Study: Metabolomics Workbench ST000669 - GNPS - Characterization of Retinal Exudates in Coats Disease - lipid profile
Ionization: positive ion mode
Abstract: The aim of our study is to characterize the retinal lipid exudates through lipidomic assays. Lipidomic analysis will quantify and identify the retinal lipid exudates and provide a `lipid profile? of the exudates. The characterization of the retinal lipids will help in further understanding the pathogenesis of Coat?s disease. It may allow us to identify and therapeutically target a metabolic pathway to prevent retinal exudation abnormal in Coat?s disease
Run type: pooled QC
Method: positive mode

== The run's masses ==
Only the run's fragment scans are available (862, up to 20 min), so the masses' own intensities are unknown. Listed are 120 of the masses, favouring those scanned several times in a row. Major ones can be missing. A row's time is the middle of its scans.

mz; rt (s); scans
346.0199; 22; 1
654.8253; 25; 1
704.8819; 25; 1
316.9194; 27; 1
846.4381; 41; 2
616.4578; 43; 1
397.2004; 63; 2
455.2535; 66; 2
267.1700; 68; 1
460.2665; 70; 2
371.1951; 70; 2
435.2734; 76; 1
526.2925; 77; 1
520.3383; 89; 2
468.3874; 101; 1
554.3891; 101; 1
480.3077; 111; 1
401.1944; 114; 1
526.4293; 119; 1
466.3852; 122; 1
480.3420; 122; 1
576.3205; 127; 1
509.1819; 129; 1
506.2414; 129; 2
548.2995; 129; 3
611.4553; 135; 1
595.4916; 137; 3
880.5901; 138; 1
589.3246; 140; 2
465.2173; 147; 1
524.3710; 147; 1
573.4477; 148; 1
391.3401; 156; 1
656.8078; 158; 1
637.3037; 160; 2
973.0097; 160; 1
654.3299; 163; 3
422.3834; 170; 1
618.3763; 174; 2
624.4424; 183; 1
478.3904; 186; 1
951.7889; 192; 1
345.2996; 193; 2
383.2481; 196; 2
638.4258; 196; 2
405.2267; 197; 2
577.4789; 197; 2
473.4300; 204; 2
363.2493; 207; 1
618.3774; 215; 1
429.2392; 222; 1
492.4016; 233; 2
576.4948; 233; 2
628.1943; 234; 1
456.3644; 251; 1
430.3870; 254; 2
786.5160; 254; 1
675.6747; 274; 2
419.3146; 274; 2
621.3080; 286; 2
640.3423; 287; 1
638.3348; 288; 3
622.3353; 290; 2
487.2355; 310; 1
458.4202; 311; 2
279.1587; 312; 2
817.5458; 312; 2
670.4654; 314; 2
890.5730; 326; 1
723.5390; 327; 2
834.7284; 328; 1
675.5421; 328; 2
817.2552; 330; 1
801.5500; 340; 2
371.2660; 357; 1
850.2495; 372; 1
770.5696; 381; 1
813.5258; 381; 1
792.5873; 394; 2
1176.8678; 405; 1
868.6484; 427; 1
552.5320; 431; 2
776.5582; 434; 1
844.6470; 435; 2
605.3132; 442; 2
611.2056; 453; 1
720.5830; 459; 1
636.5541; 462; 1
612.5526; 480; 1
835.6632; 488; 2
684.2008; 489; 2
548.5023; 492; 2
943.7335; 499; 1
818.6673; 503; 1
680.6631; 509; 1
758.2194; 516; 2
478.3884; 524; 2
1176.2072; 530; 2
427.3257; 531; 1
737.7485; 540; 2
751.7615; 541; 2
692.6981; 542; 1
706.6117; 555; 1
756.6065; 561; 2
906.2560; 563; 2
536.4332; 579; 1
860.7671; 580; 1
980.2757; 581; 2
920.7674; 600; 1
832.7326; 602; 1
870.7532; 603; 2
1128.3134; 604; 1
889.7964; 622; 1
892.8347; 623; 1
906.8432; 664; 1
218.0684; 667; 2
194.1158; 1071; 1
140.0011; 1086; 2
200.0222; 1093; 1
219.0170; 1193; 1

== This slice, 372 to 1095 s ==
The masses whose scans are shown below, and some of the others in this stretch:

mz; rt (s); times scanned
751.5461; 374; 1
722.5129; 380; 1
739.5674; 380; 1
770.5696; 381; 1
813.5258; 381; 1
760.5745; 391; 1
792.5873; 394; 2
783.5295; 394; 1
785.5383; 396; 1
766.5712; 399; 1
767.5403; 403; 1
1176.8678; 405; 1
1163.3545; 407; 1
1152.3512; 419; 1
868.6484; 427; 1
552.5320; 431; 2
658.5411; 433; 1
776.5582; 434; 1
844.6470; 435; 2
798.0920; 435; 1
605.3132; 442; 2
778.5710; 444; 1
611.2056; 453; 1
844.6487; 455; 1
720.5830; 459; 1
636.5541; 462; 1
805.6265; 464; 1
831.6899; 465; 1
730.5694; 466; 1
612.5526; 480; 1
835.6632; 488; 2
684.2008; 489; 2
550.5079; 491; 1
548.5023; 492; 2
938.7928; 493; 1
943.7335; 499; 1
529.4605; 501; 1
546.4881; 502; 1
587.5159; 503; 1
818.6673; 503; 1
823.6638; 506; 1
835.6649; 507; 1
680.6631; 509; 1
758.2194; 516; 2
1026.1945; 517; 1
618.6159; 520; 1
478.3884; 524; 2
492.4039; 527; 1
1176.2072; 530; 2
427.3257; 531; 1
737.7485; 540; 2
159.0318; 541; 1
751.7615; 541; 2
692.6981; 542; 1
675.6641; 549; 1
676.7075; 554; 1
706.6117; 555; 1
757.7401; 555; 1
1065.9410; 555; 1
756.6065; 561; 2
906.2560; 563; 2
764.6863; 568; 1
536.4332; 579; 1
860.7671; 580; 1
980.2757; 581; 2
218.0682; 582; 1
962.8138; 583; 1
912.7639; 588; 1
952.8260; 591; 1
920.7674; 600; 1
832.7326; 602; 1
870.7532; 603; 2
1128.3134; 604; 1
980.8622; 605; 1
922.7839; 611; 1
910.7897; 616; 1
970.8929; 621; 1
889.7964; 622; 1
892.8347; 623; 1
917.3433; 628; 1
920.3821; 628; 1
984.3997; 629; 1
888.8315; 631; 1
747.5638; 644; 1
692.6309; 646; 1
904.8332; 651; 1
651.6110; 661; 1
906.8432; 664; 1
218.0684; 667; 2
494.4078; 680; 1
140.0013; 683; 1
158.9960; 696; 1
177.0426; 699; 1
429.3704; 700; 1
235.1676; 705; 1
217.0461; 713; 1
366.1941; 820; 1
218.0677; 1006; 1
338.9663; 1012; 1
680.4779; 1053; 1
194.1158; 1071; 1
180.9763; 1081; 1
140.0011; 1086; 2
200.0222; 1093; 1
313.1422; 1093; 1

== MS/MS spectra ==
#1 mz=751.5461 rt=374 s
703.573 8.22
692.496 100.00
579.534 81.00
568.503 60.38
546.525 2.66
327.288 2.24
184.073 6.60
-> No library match. Formula candidates: C40H80O10P+, score 0.24.

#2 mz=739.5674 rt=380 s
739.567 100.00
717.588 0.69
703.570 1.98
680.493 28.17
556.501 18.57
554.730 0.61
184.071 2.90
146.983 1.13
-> Probably SM 35:1;O2, C40H81N2O6P, as [M+Na]+.
Peak assignments:
146.983 = C4H4O4P+
680.493 = C37H72NNaO6P+
739.567 = C40H81N2NaO6P+ (precursor)

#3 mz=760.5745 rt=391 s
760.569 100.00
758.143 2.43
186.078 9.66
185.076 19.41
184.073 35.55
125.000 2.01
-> Probably PC 34:2, C42H80NO8P, as [M+H]+. What was isolated is the M+2 isotope of that ion.

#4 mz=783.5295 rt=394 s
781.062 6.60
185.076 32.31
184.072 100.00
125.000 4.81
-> Probably PC 34:6;O, C42H72NO9P, as [M+NH4]+.
Peak assignments:
125.000 = C2H6O4P+
184.072 = C5H15NO4P+

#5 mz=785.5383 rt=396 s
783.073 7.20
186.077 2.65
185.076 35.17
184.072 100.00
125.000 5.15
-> Ion formula probably C42H78N2O9P+.
Peak assignments:
125.000 = C2H6O4P+
184.072 = C5H15NO4P+

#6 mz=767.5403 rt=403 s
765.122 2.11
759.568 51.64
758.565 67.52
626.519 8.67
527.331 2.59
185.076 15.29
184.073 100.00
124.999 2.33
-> Composition C43H77NO8P+; not identified further. What was isolated is the M+1 isotope of that ion.

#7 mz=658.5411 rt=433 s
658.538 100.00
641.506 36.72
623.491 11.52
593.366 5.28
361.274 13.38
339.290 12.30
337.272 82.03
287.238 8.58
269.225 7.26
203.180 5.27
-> Ion formula probably C41H72NO5+.
Peak assignments:
203.180 = C15H23+
269.225 = C20H29+
287.238 = C20H31O+
337.272 = C21H37O3+
339.290 = C21H39O3+
361.274 = C23H37O3+
658.538 = C41H72NO5+ (precursor)

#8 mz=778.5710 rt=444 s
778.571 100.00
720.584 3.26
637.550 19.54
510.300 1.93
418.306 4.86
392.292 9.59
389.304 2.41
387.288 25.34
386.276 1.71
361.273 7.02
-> Tentatively the lipid PE O-40:6 (C45H80NO7P, [M+H]+).
Peak assignments:
361.273 = C23H37O3+
387.288 = C25H39O3+
389.304 = C25H41O3+
418.306 = C22H45NO4P+
510.300 = C27H45NO6P+
778.571 = C45H81NO7P+ (precursor)

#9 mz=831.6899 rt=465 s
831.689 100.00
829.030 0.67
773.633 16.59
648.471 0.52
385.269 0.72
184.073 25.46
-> C47H96N2O7P+; most likely C47H95N2O7P as [M+H]+. No structure assigned.
Peak assignments:
184.073 = C5H15NO4P+
831.689 = C47H96N2O7P+ (precursor)

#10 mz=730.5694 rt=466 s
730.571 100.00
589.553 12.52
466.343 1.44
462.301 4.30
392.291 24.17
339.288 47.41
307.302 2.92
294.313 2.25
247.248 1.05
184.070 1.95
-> Tentatively the lipid PE O-36:2 (C41H80NO7P, [M+H]+).
Peak assignments:
294.313 = C20H40N+
339.288 = C21H39O3+
392.291 = C20H43NO4P+
462.301 = C23H45NO6P+
589.553 = C39H73O3+
730.571 = C41H81NO7P+ (precursor)

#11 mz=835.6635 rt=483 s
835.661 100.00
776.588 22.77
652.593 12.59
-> C47H93N2NaO6P+; most likely C47H93N2O6P as [M+Na]+. No structure assigned.
Peak assignments:
776.588 = C44H84NNaO6P+
835.661 = C47H93N2NaO6P+ (precursor)

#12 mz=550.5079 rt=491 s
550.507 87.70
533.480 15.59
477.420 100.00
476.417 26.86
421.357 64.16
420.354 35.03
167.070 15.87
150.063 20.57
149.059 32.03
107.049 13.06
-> Ion formula probably C35H66NO3+. What was isolated is the M+2 isotope of that ion.

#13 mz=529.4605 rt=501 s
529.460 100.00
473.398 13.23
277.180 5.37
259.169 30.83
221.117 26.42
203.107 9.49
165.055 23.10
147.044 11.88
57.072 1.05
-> [M+H]+ of C35H60O3; a weak lead is CCCCCCCCCCCCCCCCCCOC(=O)C=Cc1cc(C(C)(C)C)c(O)c(C(C)(C)C)c1 or something close to it. Class: Fatty Acyls.
Peak assignments:
147.044 = C9H7O2+
165.055 = C9H9O3+
203.107 = C13H15O2+
221.117 = C13H17O3+
259.169 = C17H23O2+
277.180 = C17H25O3+
473.398 = C31H53O3+
529.460 = C35H61O3+ (precursor)

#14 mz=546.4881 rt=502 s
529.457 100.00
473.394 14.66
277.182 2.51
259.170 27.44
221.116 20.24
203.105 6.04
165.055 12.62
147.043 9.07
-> Comes out with scan 13, and together they fit one molecule, C35H60O3, as [M+H]+ there and [M+NH4]+ here. [M+NH4]+ of C35H60O3; a weak lead is CCCCCCCCCCCCCCCCCCOC(=O)C=Cc1cc(C(C)(C)C)c(O)c(C(C)(C)C)c1 or something close to it.
Peak assignments:
147.043 = C9H7O2+
165.055 = C9H9O3+
203.105 = C13H15O2+
221.116 = C13H17O3+
259.170 = C17H23O2+
529.457 = C35H61O3+

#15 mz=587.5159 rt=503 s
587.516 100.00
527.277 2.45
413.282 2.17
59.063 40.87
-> Ion formula probably C37H67N2O3+. Another ion of the same compound would help confirm this.

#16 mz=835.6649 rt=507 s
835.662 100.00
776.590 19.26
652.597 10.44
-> C47H93N2NaO6P+; most likely C47H93N2O6P as [M+Na]+. No structure assigned.
Peak assignments:
776.590 = C44H84NNaO6P+
835.662 = C47H93N2NaO6P+ (precursor)

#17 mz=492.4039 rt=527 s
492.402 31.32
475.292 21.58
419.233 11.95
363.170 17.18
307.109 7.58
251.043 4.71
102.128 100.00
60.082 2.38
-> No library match. Formula candidates: C30H54NO4+, score 0.10. By mass alone: 102.128 C6H16N+.

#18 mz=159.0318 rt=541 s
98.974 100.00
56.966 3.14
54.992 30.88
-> Likely inorganic or metal-containing ion.

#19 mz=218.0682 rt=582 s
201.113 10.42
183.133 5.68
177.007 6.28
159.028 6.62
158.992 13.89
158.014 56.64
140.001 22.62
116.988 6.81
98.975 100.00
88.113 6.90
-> Likely calcium adduct ion: CaC5H17NO4Na+.

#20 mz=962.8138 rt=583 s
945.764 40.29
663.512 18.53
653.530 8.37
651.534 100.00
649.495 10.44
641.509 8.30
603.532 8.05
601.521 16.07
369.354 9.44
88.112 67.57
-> Ion formula probably C62H108NO6+.
Peak assignments:
603.532 = C39H71O4+
641.509 = C41H69O5+
651.534 = C43H71O4+

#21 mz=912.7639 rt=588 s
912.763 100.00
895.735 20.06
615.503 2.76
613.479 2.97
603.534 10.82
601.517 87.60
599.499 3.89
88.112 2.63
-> Ion formula probably C57H102NO7+.
Peak assignments:
599.499 = C39H67O4+
601.517 = C39H69O4+
603.534 = C39H71O4+
895.735 = C57H99O7+
912.763 = C57H102NO7+ (precursor)

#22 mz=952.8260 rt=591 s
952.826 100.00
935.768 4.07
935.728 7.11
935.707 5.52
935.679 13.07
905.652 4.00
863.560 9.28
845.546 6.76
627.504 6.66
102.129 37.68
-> Ion formula probably C61H110NO6+. A better scan would help confirm this.

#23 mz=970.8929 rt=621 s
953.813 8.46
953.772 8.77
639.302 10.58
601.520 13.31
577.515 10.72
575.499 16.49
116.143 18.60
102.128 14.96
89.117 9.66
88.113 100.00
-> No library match. No formula scored well. By mass alone: 116.143 C7H18N+, 102.128 C6H16N+, 88.113 C5H14N+.

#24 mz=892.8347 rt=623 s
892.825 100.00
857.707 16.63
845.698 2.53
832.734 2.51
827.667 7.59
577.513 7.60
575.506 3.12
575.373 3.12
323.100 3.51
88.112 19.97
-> Ion formula probably C56H110NO6+. A better scan would help confirm this.

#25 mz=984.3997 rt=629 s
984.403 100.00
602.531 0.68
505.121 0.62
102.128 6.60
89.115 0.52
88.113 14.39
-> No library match. No formula scored well. By mass alone: 102.128 C6H16N+, 88.113 C5H14N+.

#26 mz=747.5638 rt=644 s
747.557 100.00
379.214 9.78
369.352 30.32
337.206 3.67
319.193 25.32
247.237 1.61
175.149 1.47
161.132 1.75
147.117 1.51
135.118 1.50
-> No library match. Formula candidates: C40H80N2O8P+, score 0.21. By mass alone: 161.132 C12H17+.

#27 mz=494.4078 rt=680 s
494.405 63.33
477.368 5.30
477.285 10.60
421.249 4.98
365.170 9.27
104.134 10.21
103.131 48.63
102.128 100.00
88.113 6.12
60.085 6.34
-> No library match. No formula scored well. By mass alone: 102.128 C6H16N+, 88.113 C5H14N+.

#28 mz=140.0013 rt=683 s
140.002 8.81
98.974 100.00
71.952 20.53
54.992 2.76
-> Likely inorganic or metal-containing ion.

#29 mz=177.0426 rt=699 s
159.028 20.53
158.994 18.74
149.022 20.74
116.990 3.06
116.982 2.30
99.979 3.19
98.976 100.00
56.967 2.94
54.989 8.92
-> Likely metal adduct ion.

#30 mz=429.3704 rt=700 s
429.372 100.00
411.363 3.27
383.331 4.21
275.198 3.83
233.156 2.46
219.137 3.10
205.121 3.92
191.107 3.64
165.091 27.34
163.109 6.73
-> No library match. Formula candidates: C29H49O2+, score 0.85; C24H49N2O4+, score 0.12. If C29H49O2+: assigned ions: 411.363 C29H47O+, 383.331 C27H43O+, 275.198 C18H27O2+, 219.137 C14H19O2+, 191.107 C12H15O2+, 165.091 C10H13O2+.

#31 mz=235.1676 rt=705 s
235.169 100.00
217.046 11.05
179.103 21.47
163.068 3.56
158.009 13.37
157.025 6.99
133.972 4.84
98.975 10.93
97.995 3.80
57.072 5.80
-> Ion formula probably C15H23O2+. This spectrum alone may not be enough to confirm it.

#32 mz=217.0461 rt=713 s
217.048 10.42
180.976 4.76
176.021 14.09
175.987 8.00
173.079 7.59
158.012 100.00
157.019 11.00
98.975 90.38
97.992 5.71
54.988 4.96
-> Likely calcium adduct ion: CaC4H14N2O4Na+.

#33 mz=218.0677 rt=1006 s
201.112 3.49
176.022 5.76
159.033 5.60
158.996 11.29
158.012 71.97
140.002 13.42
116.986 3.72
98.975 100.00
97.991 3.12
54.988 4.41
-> Likely calcium adduct ion: CaC5H17NO4Na+.

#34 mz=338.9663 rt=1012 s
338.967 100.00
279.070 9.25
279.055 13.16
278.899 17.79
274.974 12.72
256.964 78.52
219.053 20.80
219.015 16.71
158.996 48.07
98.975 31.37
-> Likely inorganic or metal-containing ion.

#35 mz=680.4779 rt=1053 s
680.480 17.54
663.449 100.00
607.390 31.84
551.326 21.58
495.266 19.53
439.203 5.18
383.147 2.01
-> Likely Tris(2,4-di-tert-butylphenyl)phosphate, CC(C)(C)c1ccc(OP(=O)(Oc2ccc(C(C)(C)C)cc2C(C)(C)C)Oc2ccc(C(C)(C)C)cc2C(C)(C)C)c(C(C)(C)C)c1 or a close isomer (C42H63O4P, [M+NH4]+). Class: Organic phosphoric acids and derivatives.
Structure candidates for C42H63O4P [M+NH4]+, most likely first:
Tris(2,4-di-tert-butylphenyl)phosphate, CC(C)(C)c1ccc(OP(=O)(Oc2ccc(C(C)(C)C)cc2C(C)(C)C)Oc2ccc(C(C)(C)C)cc2C(C)(C)C)c(C(C)(C)C)c1 (0.36)
tris(3,5-ditert-butylphenyl) phosphate, CC(C)(C)c1cc(OP(=O)(Oc2cc(C(C)(C)C)cc(C(C)(C)C)c2)Oc2cc(C(C)(C)C)cc(C(C)(C)C)c2)cc(C(C)(C)C)c1 (0.04)
something else (0.60)
Peak assignments:
439.203 = C26H32O4P+
495.266 = C30H40O4P+
551.326 = C34H48O4P+
607.390 = C38H56O4P+
663.449 = C42H64O4P+
680.480 = C42H67NO4P+ (precursor)

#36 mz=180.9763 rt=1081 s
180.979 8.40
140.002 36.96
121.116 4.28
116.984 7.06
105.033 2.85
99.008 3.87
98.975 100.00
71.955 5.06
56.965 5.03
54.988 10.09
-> Likely inorganic or metal-containing ion.

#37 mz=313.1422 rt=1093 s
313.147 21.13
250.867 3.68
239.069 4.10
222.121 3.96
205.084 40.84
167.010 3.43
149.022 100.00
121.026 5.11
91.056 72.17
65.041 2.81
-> Ion formula probably C19H21O4+. This spectrum alone may not be enough to confirm it.

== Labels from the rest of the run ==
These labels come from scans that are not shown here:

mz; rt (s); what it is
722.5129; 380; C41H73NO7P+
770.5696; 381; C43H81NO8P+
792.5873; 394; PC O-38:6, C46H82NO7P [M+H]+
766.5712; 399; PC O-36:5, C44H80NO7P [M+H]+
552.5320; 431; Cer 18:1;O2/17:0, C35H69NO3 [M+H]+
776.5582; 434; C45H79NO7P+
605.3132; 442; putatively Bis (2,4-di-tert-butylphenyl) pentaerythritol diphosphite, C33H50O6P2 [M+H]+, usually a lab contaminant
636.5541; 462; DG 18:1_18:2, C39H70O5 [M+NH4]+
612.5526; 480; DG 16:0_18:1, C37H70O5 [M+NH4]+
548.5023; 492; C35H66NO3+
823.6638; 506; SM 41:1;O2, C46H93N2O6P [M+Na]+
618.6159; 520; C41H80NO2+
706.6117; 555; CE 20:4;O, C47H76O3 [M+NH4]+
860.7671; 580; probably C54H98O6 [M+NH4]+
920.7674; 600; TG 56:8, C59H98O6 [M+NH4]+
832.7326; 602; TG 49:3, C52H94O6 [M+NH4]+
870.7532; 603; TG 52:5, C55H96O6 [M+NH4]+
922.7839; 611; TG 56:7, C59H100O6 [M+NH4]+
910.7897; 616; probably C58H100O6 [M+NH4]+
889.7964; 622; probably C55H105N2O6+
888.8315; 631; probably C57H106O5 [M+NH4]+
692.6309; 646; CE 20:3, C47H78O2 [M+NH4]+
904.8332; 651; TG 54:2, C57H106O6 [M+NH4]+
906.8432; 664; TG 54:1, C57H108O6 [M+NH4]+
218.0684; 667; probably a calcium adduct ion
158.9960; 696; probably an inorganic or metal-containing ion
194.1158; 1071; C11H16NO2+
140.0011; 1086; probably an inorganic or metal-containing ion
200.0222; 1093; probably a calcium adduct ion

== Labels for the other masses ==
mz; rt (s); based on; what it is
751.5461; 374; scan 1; not assigned
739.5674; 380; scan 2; likely SM 35:1;O2, C40H81N2O6P [M+Na]+
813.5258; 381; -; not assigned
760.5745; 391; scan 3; perhaps an isotope peak of C42H81NO8P+
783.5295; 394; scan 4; likely PC 34:6;O, C42H72NO9P [M+NH4]+
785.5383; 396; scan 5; tentatively C42H78N2O9P+
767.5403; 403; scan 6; perhaps an isotope peak of C43H77NO8P+
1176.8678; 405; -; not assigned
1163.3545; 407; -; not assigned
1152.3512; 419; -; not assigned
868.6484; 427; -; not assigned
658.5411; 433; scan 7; tentatively C41H72NO5+
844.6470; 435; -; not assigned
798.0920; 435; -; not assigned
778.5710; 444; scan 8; tentatively PE O-40:6, C45H80NO7P [M+H]+
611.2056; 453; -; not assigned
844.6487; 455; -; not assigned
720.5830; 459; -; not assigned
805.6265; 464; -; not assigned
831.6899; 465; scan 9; probably C47H95N2O7P [M+H]+
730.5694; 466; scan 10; tentatively PE O-36:2, C41H80NO7P [M+H]+
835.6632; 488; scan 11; probably C47H93N2O6P [M+Na]+
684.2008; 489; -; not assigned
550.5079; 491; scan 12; perhaps an isotope peak of C35H66NO3+
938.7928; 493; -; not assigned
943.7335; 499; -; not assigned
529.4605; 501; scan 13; tentatively CCCCCCCCCCCCCCCCCCOC(=O)C=Cc1cc(C(C)(C)C)c(O)c(C(C)(C)C)c1 or an isomer, C35H60O3 [M+H]+, usually a lab contaminant
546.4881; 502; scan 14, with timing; probably [M+NH4]+ of the molecule that gives 529.4605 (C35H60O3), usually a lab contaminant
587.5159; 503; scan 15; tentatively C37H67N2O3+
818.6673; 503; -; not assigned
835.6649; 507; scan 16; probably C47H93N2O6P [M+Na]+
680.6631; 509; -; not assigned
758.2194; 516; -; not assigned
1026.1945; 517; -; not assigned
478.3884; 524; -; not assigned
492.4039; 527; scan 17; not assigned
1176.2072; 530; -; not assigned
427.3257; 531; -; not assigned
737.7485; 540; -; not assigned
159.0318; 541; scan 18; probably an inorganic or metal-containing ion
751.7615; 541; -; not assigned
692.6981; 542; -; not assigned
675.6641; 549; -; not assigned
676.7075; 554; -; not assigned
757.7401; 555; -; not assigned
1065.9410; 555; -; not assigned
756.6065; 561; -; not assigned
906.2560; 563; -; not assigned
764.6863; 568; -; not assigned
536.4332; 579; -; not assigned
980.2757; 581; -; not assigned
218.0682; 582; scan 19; probably a calcium adduct ion
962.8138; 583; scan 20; tentatively C62H108NO6+
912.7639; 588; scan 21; tentatively C57H102NO7+
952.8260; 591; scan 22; tentatively C61H110NO6+
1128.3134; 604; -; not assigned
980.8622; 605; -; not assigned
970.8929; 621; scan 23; not assigned
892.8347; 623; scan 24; tentatively C56H110NO6+
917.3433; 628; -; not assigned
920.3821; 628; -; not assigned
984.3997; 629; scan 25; not assigned
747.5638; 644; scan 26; not assigned
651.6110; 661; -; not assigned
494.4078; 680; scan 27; not assigned
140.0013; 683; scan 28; probably an inorganic or metal-containing ion
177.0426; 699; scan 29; probably a metal adduct ion
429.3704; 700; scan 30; not assigned
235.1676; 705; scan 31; tentatively C15H23O2+
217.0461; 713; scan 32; probably a calcium adduct ion
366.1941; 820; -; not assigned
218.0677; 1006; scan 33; probably a calcium adduct ion
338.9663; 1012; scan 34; probably an inorganic or metal-containing ion
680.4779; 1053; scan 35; likely Tris(2,4-di-tert-butylphenyl)phosphate or an isomer, C42H63O4P [M+NH4]+, usually a lab contaminant
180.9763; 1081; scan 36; probably an inorganic or metal-containing ion
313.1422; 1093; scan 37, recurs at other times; tentatively C19H21O4+ (perhaps background, or a peak's tail)

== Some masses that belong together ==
- At 501 s, 2 masses probably come from one molecule, tentatively CCCCCCCCCCCCCCCCCCOC(=O)C=Cc1cc(C(C)(C)C)c(O)c(C(C)(C)C)c1 or an isomer (C35H60O3), usually a lab contaminant: 529.4605 [M+H]+ and 546.4881 [M+NH4]+.